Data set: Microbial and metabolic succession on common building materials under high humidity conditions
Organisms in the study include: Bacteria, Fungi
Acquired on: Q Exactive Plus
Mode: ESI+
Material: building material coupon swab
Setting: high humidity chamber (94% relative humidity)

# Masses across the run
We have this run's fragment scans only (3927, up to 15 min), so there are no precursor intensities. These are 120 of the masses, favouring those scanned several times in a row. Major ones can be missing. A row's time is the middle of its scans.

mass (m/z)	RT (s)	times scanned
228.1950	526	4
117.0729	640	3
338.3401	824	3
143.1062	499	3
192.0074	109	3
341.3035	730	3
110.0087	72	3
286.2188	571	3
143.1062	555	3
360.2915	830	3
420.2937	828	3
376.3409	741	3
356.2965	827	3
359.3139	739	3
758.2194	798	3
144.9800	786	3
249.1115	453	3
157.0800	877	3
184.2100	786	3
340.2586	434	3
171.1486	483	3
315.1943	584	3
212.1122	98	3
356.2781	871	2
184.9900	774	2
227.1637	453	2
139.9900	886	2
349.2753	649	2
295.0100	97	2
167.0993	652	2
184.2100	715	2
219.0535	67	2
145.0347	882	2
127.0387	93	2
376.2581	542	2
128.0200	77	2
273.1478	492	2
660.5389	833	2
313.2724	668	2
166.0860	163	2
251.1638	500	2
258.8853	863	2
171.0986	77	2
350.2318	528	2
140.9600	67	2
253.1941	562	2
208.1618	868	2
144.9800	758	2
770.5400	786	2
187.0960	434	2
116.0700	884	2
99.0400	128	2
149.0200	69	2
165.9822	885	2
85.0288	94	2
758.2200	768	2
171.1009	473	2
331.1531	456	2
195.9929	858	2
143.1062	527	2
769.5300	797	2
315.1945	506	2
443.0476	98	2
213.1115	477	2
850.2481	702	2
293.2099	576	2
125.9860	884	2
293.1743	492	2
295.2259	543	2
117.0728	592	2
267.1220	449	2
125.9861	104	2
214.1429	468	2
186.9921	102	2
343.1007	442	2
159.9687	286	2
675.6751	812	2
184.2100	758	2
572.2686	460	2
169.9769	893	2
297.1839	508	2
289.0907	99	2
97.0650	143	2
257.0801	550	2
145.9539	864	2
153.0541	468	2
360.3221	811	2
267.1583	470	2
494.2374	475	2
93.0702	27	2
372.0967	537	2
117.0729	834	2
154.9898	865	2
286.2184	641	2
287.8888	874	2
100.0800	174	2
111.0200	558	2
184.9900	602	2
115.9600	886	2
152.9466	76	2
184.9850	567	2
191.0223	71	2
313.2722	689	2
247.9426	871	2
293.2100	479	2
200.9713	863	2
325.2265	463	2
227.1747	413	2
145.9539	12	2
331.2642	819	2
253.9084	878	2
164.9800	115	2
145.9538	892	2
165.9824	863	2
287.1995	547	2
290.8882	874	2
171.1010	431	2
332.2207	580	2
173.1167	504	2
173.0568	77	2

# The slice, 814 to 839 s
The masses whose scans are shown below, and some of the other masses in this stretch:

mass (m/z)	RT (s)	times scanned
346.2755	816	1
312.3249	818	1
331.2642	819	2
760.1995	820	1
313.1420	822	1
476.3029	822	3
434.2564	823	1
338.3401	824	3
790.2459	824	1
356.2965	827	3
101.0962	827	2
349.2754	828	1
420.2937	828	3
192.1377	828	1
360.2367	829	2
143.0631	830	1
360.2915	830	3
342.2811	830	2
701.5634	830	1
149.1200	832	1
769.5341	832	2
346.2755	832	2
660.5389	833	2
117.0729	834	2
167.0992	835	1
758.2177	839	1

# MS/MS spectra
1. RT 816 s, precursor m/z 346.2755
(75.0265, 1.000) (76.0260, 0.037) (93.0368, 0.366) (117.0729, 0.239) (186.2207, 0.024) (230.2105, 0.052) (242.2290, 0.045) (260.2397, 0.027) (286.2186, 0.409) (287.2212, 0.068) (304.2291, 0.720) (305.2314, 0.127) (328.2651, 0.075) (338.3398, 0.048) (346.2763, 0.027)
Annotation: Losses from the precursor: C3H6 to 304.2291. Formula candidates: C19H40NO2S+, score 0.10. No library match.

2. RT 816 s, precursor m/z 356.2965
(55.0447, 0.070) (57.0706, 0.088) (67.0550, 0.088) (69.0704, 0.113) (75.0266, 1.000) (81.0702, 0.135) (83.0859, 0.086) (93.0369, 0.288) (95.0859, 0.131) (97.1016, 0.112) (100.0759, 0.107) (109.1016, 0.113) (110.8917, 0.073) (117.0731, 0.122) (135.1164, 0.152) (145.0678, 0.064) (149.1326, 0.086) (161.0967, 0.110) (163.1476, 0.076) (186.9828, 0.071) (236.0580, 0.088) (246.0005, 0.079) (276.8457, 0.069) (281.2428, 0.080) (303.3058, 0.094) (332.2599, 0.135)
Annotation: Best ion formula, uncertain: C21H42NOS+. A better scan would help confirm this. Confidence 0.73.
Structure candidates for C21H41NOS [M+H]+, most likely first: 30% N-(2-methylsulfanylethyl)octadec-9-enamide, CCCCCCCCC=CCCCCCCCC(=O)NCCSC | 70% something else

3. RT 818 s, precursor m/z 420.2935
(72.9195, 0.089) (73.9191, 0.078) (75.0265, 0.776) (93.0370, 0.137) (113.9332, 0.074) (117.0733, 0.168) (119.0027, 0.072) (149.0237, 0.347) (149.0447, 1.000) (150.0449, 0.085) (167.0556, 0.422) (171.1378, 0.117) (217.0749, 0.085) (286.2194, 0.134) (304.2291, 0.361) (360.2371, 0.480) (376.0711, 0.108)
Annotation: Formula candidates: C22H46NO2S2+, score 0.30. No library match.

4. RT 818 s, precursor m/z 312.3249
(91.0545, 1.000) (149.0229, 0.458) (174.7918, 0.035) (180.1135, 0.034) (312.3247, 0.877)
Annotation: Best ion formula, uncertain: C20H42NO+. A better scan would help confirm this.

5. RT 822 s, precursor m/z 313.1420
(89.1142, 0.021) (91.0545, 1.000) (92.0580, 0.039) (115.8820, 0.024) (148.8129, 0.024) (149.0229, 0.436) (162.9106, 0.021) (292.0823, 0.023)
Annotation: Benzyl butyl phthalate, CCCCOC(=O)c1ccccc1C(=O)OCc1ccccc1 or a close isomer (C19H20O4, [M+H]+). Confidence 0.97. Class: Benzene and substituted derivatives.
Structure candidates for C19H20O4 [M+H]+, most likely first: 48% Benzyl butyl phthalate, CCCCOC(=O)c1ccccc1C(=O)OCc1ccccc1 | 52% something else

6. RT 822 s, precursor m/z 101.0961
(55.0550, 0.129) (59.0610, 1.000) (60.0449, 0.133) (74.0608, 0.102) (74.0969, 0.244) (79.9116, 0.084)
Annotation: Losses from the precursor: C2H6O to 55.0550. Best ion formula, uncertain: C6H13O+. A better scan would help confirm this. Much of the strong signal is not assigned to this ion.

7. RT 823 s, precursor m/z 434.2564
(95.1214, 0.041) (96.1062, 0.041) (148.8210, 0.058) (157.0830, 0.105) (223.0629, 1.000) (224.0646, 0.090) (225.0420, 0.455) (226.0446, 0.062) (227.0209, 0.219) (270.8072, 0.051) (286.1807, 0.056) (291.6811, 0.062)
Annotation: Likely siloxane background ion. Confidence 0.95.

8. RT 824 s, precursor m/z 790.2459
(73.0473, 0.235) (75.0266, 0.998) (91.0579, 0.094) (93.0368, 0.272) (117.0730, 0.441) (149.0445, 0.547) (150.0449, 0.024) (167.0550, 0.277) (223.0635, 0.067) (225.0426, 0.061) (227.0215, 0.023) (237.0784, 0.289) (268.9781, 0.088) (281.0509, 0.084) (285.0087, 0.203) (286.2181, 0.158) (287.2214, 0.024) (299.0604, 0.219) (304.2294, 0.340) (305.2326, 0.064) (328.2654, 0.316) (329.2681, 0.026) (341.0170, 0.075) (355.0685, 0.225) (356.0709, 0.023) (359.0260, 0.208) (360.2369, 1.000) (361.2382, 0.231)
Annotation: Likely siloxane background ion. A better scan would help confirm this. Confidence 0.93.

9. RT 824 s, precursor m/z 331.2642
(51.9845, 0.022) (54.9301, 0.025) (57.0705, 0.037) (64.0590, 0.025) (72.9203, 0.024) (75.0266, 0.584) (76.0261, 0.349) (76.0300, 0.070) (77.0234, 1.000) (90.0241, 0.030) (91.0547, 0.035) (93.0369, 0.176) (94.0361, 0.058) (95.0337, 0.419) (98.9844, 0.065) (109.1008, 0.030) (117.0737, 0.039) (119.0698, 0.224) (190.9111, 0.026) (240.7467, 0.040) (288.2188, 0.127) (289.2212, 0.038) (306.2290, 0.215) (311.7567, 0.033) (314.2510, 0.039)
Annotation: By mass alone: 119.0698 C5H11O3+, 77.0234 C2H5O3+. No formula scored well. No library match.

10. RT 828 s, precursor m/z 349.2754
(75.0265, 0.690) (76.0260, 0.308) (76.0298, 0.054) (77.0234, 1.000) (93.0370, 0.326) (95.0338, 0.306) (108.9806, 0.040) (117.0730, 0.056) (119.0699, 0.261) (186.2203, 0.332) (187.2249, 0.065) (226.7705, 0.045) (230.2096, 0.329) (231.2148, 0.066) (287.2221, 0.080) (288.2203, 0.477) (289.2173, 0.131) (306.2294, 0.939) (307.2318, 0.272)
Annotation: By mass alone: 119.0699 C5H11O3+, 77.0234 C2H5O3+. No formula scored well. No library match.

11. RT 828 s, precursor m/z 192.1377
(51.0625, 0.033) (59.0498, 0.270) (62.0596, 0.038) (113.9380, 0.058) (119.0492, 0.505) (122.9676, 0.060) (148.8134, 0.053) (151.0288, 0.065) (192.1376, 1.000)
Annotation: Composition C12H18NO+; not identified further. Confidence 1.00. Class: Benzene and substituted derivatives.

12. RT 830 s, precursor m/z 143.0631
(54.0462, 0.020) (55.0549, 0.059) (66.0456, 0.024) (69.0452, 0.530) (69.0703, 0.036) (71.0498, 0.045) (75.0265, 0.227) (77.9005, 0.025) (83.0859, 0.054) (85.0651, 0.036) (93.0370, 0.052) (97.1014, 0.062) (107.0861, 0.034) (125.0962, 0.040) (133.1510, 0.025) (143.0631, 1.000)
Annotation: Ion C6H11N2S+, likely [M+H]+ of C6H10N2S; structure open. A better scan would help confirm this. Confidence 0.79.
Structure candidates for C6H10N2S [M+H]+, most likely first: 39% 3-imidazol-1-ylpropane-1-thiol, SCCCn1ccnc1 | 61% something else

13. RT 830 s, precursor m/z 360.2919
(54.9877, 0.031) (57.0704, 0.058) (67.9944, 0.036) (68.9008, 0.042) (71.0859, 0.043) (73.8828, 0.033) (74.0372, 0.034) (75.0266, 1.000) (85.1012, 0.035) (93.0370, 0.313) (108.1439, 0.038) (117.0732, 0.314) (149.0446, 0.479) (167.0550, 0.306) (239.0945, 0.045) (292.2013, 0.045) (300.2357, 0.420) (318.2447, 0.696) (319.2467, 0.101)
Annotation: Losses from the precursor: C3H6 to 318.2447. By mass alone: 57.0704 C4H9+. No formula scored well. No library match.

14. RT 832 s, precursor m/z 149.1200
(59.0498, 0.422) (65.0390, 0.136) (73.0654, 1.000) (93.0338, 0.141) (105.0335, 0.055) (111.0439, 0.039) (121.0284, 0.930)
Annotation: No formula scored well. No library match.

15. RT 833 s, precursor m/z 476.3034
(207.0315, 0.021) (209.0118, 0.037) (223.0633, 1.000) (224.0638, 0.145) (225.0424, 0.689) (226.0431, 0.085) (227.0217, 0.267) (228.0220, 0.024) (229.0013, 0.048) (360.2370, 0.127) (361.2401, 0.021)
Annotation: Likely siloxane background ion. Confidence 0.95.

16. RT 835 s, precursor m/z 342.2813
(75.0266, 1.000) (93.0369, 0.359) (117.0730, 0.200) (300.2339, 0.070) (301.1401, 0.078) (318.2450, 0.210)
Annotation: Formula candidates: C20H40NOS+, score 0.46. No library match.

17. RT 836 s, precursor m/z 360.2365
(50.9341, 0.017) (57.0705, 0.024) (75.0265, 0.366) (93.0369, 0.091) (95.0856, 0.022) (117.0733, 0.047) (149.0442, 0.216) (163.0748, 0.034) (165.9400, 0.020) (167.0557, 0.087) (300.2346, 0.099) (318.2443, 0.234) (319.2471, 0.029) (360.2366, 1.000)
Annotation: Likely siloxane background ion. Confidence 0.95.

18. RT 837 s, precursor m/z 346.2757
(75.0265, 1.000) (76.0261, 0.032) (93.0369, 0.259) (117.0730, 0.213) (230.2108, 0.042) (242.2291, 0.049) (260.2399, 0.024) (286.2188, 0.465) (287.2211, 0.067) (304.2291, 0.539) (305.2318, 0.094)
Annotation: Losses from the precursor: C3H6 to 304.2291. Formula candidates: C19H40NO2S+, score 0.10. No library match.

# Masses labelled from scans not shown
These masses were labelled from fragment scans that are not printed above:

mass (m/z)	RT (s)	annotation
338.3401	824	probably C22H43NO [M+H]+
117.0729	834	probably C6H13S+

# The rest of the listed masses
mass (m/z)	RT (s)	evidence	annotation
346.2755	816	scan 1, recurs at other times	unknown (perhaps background, or a peak's tail)
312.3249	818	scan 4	tentatively C20H42NO+
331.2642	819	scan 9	unknown
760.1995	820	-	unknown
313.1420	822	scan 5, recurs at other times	Benzyl butyl phthalate or an isomer, C19H20O4 [M+H]+, usually a lab contaminant (perhaps background, or a peak's tail)
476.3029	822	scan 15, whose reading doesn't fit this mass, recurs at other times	unknown (perhaps background, or a peak's tail)
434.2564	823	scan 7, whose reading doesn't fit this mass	unknown
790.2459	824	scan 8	probably a siloxane background ion
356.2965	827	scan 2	tentatively C21H42NOS+
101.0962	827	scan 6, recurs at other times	tentatively C6H13O+ (the spectrum may be mixed) (perhaps background, or a peak's tail)
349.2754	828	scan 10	unknown
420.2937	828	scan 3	unknown
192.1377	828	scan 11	C12H18NO+
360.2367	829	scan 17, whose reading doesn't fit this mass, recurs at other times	unknown (perhaps background, or a peak's tail)
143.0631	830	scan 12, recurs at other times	probably C6H10N2S [M+H]+ (perhaps background, or a peak's tail)
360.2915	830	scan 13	unknown
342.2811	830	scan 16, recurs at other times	unknown (perhaps background, or a peak's tail)
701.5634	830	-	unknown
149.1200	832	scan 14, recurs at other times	unknown (perhaps background, or a peak's tail)
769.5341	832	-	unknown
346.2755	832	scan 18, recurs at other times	unknown (perhaps background, or a peak's tail)
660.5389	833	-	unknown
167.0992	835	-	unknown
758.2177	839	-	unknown